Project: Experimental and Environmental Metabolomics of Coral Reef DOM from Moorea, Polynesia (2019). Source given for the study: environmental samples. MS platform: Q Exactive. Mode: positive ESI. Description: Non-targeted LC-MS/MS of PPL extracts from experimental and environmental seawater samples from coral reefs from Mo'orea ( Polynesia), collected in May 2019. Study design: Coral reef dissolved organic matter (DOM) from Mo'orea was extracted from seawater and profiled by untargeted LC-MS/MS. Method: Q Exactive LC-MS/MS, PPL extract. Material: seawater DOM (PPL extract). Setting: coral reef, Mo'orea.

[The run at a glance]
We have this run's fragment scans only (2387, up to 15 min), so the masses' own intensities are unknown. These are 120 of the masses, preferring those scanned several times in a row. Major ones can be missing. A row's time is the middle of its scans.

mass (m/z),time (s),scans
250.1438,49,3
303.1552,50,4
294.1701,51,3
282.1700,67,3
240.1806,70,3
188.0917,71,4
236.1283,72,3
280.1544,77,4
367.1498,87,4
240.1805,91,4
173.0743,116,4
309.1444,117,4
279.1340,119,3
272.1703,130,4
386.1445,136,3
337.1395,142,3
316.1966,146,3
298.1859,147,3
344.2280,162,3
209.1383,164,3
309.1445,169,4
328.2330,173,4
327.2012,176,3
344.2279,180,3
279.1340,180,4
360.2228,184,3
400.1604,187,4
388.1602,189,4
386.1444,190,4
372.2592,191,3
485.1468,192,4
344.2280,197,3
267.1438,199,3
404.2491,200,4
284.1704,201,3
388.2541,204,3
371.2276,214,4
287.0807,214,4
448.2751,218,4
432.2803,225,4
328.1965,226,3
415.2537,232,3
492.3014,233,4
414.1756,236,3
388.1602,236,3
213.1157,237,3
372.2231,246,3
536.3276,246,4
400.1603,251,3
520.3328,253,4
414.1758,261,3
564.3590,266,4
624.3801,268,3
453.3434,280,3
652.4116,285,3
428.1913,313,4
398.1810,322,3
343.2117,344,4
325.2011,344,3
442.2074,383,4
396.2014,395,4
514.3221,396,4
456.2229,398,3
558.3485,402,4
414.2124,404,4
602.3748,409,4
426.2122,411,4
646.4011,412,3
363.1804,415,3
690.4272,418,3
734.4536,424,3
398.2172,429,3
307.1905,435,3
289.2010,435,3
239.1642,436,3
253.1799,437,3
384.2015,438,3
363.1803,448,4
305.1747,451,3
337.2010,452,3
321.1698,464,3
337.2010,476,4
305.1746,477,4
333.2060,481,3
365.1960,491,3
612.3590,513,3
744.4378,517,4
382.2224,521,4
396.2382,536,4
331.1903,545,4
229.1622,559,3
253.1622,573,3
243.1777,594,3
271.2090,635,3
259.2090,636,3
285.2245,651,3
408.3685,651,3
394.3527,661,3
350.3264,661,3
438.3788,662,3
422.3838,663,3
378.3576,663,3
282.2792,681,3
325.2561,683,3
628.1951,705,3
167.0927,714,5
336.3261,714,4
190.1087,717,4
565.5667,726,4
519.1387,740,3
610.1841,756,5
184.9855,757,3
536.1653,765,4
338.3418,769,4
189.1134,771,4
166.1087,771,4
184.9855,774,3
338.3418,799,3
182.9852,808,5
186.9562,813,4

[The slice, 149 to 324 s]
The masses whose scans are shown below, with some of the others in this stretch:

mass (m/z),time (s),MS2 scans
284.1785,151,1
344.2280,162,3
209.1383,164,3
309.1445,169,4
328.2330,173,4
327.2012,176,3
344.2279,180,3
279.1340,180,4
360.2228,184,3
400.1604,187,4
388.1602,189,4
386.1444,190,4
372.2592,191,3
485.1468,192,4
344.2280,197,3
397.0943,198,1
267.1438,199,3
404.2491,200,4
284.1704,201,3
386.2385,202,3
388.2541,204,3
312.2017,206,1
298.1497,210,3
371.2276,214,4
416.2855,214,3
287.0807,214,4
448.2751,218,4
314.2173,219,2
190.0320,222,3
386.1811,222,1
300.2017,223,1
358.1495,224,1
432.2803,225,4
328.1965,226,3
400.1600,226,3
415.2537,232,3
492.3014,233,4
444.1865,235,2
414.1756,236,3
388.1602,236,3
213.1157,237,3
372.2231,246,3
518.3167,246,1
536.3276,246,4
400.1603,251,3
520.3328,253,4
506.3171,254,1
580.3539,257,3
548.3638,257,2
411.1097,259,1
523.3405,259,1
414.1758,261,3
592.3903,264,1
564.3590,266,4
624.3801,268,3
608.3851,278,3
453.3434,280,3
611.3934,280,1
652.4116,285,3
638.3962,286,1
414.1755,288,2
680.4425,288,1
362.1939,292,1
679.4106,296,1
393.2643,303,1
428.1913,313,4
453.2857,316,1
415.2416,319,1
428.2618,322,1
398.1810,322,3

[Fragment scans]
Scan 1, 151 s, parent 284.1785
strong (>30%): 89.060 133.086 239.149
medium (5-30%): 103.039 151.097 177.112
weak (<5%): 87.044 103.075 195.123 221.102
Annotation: [M+H]+ of C12H26O7, probably Hexaethylene glycol, OCCOCCOCCOCCOCCOCCO. What was isolated is the M+1 isotope of that ion.

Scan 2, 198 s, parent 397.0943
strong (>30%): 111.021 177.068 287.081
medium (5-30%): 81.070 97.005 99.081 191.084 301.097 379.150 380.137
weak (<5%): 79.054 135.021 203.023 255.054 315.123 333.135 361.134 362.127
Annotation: Small ions: 99.081 C6H11O+, 81.070 C6H9+. Ranked ion formulas (unconfirmed): C20H18N2O5P+, score 0.15.

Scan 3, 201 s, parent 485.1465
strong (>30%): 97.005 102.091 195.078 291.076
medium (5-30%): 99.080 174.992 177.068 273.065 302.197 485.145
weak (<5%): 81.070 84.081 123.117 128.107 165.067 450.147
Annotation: Small ions: 102.091 C5H12NO+, 99.080 C6H11O+.

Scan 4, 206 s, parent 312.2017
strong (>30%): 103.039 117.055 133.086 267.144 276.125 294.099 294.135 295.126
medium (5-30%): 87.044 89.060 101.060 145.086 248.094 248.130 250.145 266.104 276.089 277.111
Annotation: C13H30NO7+; most likely C13H26O7 as [M+NH4]+. No structure assigned. A better scan would help confirm this.
Assigned peaks: 267.144 = C11H23O7+ (C2H7N lost); 145.086 = C7H13O3+; 133.086 = C6H13O3+; 117.055 = C5H9O3+; 103.039 = C4H7O3+; 101.060 = C5H9O2+; 89.060 = C4H9O2+; 87.044 = C4H7O2+

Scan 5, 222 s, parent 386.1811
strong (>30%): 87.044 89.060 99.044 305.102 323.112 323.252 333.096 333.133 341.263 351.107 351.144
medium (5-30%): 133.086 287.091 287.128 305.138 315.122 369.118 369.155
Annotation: C18H28NO8+; most likely C18H24O8 as [M+NH4]+. No structure assigned.
Assigned peaks: 369.155 = C18H25O8+ (NH3 lost); 351.144 = C18H23O7+ (H2O + NH3 lost); 333.133 = C18H21O6+ (2 H2O + NH3 lost); 323.112 = C16H19O7+; 315.122 = C18H19O5+; 305.138 = C17H21O5+; 305.102 = C16H17O6+; 287.128 = C17H19O4+; 287.091 = C16H15O5+; 133.086 = C6H13O3+; 99.044 = C5H7O2+; 89.060 = C4H9O2+; 87.044 = C4H7O2+

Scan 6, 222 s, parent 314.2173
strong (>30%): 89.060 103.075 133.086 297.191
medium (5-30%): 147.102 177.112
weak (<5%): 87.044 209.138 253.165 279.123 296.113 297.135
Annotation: C13H32NO7+; most likely C13H28O7 as [M+NH4]+. No structure assigned.
Assigned peaks: 297.191 = C13H29O7+ (NH3 lost); 147.102 = C7H15O3+; 133.086 = C6H13O3+; 103.075 = C5H11O2+; 89.060 = C4H9O2+
Chance of each structure for C13H28O7 [M+NH4]+: hexaethylene glycol monomethyl ether, COCCOCCOCCOCCOCCOCCO 0.46; something else 0.54

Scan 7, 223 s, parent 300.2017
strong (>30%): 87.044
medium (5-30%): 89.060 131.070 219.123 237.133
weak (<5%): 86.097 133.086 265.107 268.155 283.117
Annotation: [M+NH4]+ of C12H26O7; best candidate, uncertain: Hexaethylene glycol, OCCOCCOCCOCCOCCOCCO.
Assigned peaks: 237.133 = C10H21O6+; 219.123 = C10H19O5+; 131.070 = C6H11O3+; 89.060 = C4H9O2+; 87.044 = C4H7O2+
Chance of each structure for C12H26O7 [M+NH4]+: Hexaethylene glycol, OCCOCCOCCOCCOCCOCCO 0.60; something else 0.40

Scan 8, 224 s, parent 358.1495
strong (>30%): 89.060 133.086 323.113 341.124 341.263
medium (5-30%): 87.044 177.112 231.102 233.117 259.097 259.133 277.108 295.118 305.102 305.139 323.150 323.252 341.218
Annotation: Ion formula C16H24NO8+; adduct and structure open.
Assigned peaks: 341.124 = C16H21O8+ (NH3 lost); 323.113 = C16H19O7+ (H2O + NH3 lost); 305.102 = C16H17O6+ (2 H2O + NH3 lost); 295.118 = C15H19O6+ (CH5NO2 lost); 277.108 = C15H17O5+; 259.097 = C15H15O4+; 233.117 = C14H17O3+; 231.102 = C14H15O3+; 177.112 = C8H17O4+; 133.086 = C6H13O3+; 89.060 = C4H9O2+; 87.044 = C4H7O2+

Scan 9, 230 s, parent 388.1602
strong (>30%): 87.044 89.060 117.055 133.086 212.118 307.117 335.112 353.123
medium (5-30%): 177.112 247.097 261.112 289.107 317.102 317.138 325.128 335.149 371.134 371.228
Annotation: C17H26NO9+; most likely C17H22O9 as [M+NH4]+. No structure assigned.
Assigned peaks: 371.134 = C17H23O9+ (NH3 lost); 353.123 = C17H21O8+ (H2O + NH3 lost); 335.112 = C17H19O7+ (2 H2O + NH3 lost); 325.128 = C16H21O7+ (CH5NO2 lost); 317.102 = C17H17O6+; 307.117 = C16H19O6+; 289.107 = C16H17O5+; 261.112 = C15H17O4+; 247.097 = C14H15O4+; 177.112 = C8H17O4+; 133.086 = C6H13O3+; 117.055 = C5H9O3+; 89.060 = C4H9O2+; 87.044 = C4H7O2+

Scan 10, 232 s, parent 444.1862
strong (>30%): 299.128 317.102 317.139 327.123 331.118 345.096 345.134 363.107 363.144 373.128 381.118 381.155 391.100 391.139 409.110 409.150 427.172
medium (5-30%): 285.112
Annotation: C20H30NO10+; most likely C20H26O10 as [M+NH4]+. No structure assigned.
Assigned peaks: 409.150 = C20H25O9+ (H2O + NH3 lost); 391.139 = C20H23O8+ (2 H2O + NH3 lost); 381.155 = C19H25O8+ (CH5NO2 lost); 381.118 = C18H21O9+; 373.128 = C20H21O7+; 363.144 = C19H23O7+; 363.107 = C18H19O8+; 345.134 = C19H21O6+; 345.096 = C18H17O7+; 331.118 = C18H19O6+; 327.123 = C19H19O5+; 317.139 = C18H21O5+; 317.102 = C17H17O6+; 299.128 = C18H19O4+; 285.112 = C17H17O4+

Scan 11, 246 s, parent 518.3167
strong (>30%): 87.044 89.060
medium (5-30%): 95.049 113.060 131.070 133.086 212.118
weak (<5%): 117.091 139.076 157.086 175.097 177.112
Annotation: C22H48NO12+; most likely C22H44O12 as [M+NH4]+. No structure assigned. A better scan would help confirm this.
Assigned peaks: 177.112 = C8H17O4+; 133.086 = C6H13O3+; 131.070 = C6H11O3+; 113.060 = C6H9O2+; 95.049 = C6H7O+; 89.060 = C4H9O2+; 87.044 = C4H7O2+
Chance of each structure for C22H44O12 [M+NH4]+: CCOC(=O)COCCOCCOCCOCCOCCOCCOCCOCCOCCO (in silico) 0.16; COC(=O)CCOCCOCCOCCOCCOCCOCCOCCOCCOCCO 0.03; something else 0.81

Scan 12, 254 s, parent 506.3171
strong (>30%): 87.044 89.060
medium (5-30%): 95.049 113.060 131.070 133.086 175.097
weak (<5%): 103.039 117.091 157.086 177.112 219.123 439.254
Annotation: Ion formula probably C21H48NO12+.
Assigned peaks: 177.112 = C8H17O4+; 175.097 = C8H15O4+; 157.086 = C8H13O3+; 133.086 = C6H13O3+; 131.070 = C6H11O3+; 113.060 = C6H9O2+; 95.049 = C6H7O+; 89.060 = C4H9O2+; 87.044 = C4H7O2+
Chance of each structure for C21H44O12 [M+NH4]+: OCCOCCOCC(COCCOCCO)(COCCOCCO)COCCOCCO 0.10; COC(O)COCCOCCOCCOCCOCCOCCOCCOCCOCCO 0.05; something else 0.85

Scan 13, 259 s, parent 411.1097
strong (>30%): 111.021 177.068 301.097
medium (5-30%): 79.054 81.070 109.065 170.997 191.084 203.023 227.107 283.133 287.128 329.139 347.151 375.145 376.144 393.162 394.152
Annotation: Small ions: 109.065 C7H9O+, 81.070 C6H9+, 79.054 C6H7+.

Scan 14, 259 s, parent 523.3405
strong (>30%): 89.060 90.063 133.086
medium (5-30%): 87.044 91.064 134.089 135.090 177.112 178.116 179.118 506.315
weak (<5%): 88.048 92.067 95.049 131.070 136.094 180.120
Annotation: Precursor loses NH3 to 506.315. Small ions: 133.086 C6H13O3+, 89.060 C4H9O2+, 87.044 C4H7O2+.

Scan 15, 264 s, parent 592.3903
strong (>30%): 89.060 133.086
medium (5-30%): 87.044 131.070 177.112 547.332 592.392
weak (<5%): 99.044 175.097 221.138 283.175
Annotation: [M+NH4]+ of C26H54O13; a weak lead is OCCOCCOCCOCCOCCOCCCCOCCOCCOCCOCCOCCOCCO or something close to it.
Assigned peaks: 592.392 = precursor; 547.332 = C24H51O13+ (C2H7N lost); 177.112 = C8H17O4+; 133.086 = C6H13O3+; 131.070 = C6H11O3+; 89.060 = C4H9O2+; 87.044 = C4H7O2+

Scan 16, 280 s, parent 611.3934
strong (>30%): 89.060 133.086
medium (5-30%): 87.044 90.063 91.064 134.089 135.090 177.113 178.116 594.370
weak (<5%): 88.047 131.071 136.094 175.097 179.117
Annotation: Small ions: 133.086 C6H13O3+, 89.060 C4H9O2+, 87.044 C4H7O2+.

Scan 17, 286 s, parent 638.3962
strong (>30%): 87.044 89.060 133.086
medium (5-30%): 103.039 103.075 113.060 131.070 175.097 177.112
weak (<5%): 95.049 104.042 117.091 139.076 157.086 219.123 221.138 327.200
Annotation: C27H60NO15+; most likely C27H56O15 as [M+NH4]+. No structure assigned.
Assigned peaks: 177.112 = C8H17O4+; 175.097 = C8H15O4+; 133.086 = C6H13O3+; 131.070 = C6H11O3+; 113.060 = C6H9O2+; 103.075 = C5H11O2+; 103.039 = C4H7O3+; 95.049 = C6H7O+; 89.060 = C4H9O2+; 87.044 = C4H7O2+

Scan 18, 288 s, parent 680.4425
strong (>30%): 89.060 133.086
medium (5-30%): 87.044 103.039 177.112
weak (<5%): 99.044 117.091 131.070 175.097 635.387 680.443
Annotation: C30H66NO15+; most likely C30H62O15 as [M+NH4]+. No structure assigned.
Assigned peaks: 680.443 = precursor; 177.112 = C8H17O4+; 133.086 = C6H13O3+; 131.070 = C6H11O3+; 103.039 = C4H7O3+; 89.060 = C4H9O2+; 87.044 = C4H7O2+
Chance of each structure for C30H62O15 [M+NH4]+: CCOCCOCCOCCOCCOCCOCCOCCOCCOCCOCCOCCOCCOCCOCCO 0.43; OCCOCCOCCOCCOCCOCCOCCCCOCCOCCOCCOCCOCCOCCOCCO 0.17; something else 0.40

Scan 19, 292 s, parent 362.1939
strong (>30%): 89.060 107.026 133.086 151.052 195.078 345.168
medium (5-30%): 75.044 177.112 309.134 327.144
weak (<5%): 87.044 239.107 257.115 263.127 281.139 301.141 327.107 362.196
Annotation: [M+NH4]+ of C14H29ClO7; best candidate, uncertain: OCCOCCOCCOCCOCCOCCOCCCl. Class: Organooxygen compounds.
Assigned peaks: 362.196 = precursor; 345.168 = C14H30ClO7+ (NH3 lost); 195.078 = C8H16ClO3+; 177.112 = C8H17O4+; 151.052 = C6H12ClO2+; 133.086 = C6H13O3+; 107.026 = C4H8ClO+; 89.060 = C4H9O2+; 75.044 = C3H7O2+
Chance of each structure for C14H29ClO7 [M+NH4]+: OCCOCCOCCOCCOCCOCCOCCCl 0.62; something else 0.38

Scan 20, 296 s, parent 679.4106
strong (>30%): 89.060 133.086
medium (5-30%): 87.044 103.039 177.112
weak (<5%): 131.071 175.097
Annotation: [M+H]+ of C30H62O16, probably HO-PEG15-OH, OCCOCCOCCOCCOCCOCCOCCOCCOCCOCCOCCOCCOCCOCCOCCO.
Assigned peaks: 177.112 = C8H17O4+ from *CCOCCOCCOCCO; 133.086 = C6H13O3+ from *CCOCCOCCO; 131.071 = C6H11O3+; 103.039 = C4H7O3+; 89.060 = C4H9O2+ from *CCOCCO; 87.044 = C4H7O2+
Chance of each structure for C30H62O16 [M+H]+: HO-PEG15-OH, OCCOCCOCCOCCOCCOCCOCCOCCOCCOCCOCCOCCOCCOCCOCCO 0.86; something else 0.14

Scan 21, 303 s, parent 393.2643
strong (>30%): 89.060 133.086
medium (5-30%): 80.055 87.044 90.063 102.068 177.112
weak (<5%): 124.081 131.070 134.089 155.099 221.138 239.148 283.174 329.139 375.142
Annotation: Small ions: 133.086 C6H13O3+, 89.060 C4H9O2+, 87.044 C4H7O2+. Ranked ion formulas (unconfirmed): C23H37O5+, score 0.24.

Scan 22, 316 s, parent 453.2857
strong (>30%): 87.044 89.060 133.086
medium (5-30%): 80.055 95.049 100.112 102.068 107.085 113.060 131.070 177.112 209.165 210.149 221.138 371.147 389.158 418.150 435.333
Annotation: Small ions: 133.086 C6H13O3+, 131.070 C6H11O3+, 113.060 C6H9O2+, 107.085 C8H11+, 100.112 C6H14N+, 95.049 C6H7O+, 89.060 C4H9O2+, 87.044 C4H7O2+.

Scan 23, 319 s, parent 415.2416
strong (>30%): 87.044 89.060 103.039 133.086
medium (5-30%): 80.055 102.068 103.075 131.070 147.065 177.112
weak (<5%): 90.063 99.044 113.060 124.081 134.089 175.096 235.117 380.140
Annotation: Small ions: 147.065 C6H11O4+, 133.086 C6H13O3+, 131.070 C6H11O3+, 103.075 C5H11O2+, 103.039 C4H7O3+, 89.060 C4H9O2+, 87.044 C4H7O2+.

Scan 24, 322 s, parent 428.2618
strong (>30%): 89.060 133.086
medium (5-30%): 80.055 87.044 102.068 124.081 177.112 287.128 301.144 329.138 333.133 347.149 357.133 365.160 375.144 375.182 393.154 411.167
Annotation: C20H39NNaO7+; most likely C20H39NO7 as [M+Na]+. No structure assigned. This ion alone may not settle the call.
Assigned peaks: 177.112 = C8H17O4+; 133.086 = C6H13O3+; 89.060 = C4H9O2+; 87.044 = C4H7O2+

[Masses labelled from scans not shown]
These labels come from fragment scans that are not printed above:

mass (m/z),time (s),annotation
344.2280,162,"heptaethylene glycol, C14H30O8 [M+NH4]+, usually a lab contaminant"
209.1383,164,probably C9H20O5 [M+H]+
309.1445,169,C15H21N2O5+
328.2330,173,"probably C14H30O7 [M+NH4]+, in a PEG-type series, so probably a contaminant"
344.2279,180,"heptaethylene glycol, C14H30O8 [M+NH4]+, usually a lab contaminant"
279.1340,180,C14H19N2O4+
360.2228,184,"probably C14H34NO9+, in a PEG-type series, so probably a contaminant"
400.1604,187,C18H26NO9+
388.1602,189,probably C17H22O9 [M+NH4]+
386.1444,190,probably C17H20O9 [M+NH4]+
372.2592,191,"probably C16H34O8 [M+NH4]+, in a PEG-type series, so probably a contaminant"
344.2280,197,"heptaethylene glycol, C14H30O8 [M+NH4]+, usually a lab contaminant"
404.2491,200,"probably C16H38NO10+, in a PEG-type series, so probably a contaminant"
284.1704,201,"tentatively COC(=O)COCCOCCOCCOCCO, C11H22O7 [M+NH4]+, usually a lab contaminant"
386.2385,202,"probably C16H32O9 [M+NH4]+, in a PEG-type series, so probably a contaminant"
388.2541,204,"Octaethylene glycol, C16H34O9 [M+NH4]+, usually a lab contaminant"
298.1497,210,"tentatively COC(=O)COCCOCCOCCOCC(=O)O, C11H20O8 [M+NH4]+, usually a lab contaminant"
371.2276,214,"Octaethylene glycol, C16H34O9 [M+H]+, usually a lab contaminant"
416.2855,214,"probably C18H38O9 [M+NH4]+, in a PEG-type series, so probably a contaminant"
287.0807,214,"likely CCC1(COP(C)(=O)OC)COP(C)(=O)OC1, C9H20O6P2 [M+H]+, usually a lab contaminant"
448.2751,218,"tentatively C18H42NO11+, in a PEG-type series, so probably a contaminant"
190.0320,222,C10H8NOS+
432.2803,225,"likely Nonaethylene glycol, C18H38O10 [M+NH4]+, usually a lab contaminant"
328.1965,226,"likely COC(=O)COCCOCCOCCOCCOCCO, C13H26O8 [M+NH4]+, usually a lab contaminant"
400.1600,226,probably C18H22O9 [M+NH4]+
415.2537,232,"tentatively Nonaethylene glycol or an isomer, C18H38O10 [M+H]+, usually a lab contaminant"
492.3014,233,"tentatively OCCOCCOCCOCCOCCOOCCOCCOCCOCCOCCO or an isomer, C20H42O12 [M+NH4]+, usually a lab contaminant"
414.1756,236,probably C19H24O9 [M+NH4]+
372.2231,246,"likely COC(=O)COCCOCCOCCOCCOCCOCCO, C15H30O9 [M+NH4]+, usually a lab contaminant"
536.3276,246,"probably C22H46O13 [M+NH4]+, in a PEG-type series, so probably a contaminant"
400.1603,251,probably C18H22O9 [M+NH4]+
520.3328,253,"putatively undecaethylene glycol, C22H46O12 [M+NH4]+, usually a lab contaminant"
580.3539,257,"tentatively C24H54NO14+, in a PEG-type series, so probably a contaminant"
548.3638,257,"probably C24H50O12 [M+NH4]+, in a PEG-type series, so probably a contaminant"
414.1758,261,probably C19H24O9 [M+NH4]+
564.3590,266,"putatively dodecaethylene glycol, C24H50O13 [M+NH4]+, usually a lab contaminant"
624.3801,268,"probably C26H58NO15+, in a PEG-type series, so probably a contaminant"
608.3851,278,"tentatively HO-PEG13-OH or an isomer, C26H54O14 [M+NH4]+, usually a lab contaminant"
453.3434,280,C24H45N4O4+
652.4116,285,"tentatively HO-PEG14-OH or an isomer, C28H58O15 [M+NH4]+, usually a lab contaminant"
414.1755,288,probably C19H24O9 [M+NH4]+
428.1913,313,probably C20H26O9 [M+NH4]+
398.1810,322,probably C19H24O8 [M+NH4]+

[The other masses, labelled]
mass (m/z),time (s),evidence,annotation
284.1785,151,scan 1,perhaps an isotope peak of C12H27O7+
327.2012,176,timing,"probably [M+H]+ of the molecule that gives 344.2279 (heptaethylene glycol), usually a lab contaminant"
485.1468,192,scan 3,not assigned
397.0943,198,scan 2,not assigned
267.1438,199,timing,"probably [M+H]+ of the molecule that gives 284.1704 (tentatively COC(=O)COCCOCCOCCOCCO), usually a lab contaminant"
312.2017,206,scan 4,probably C13H26O7 [M+NH4]+
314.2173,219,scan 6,"probably C13H28O7 [M+NH4]+, in a PEG-type series, so probably a contaminant"
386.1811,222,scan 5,probably C18H24O8 [M+NH4]+
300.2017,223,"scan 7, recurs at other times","tentatively Hexaethylene glycol, C12H26O7 [M+NH4]+, usually a lab contaminant (perhaps background, or a peak's tail)"
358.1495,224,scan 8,C16H24NO8+
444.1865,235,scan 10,probably C20H26O10 [M+NH4]+
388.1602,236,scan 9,probably C17H22O9 [M+NH4]+
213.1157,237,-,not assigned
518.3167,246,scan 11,"probably C22H44O12 [M+NH4]+, in a PEG-type series, so probably a contaminant"
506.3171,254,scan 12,"tentatively C21H48NO12+, in a PEG-type series, so probably a contaminant"
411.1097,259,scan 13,not assigned
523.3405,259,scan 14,not assigned
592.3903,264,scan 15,"tentatively OCCOCCOCCOCCOCCOCCCCOCCOCCOCCOCCOCCOCCO or an isomer, C26H54O13 [M+NH4]+, usually a lab contaminant"
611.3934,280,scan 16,not assigned
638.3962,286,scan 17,"probably C27H56O15 [M+NH4]+, in a PEG-type series, so probably a contaminant"
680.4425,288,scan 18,probably C30H62O15 [M+NH4]+
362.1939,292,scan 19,"tentatively OCCOCCOCCOCCOCCOCCOCCCl, C14H29ClO7 [M+NH4]+, usually a lab contaminant"
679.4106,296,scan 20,"likely HO-PEG15-OH, C30H62O16 [M+H]+, usually a lab contaminant"
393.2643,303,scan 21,not assigned
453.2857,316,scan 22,not assigned
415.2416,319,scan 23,not assigned
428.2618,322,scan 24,probably C20H39NO7 [M+Na]+

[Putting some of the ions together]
- At 180 s, 2 masses probably come from one molecule, heptaethylene glycol (C14H30O8), usually a lab contaminant: 344.2279 [M+NH4]+ and 327.2012 [M+H]+.
- At 201 s, 2 masses probably come from one molecule, tentatively COC(=O)COCCOCCOCCOCCO (C11H22O7), usually a lab contaminant: 284.1704 [M+NH4]+ and 267.1438 [M+H]+.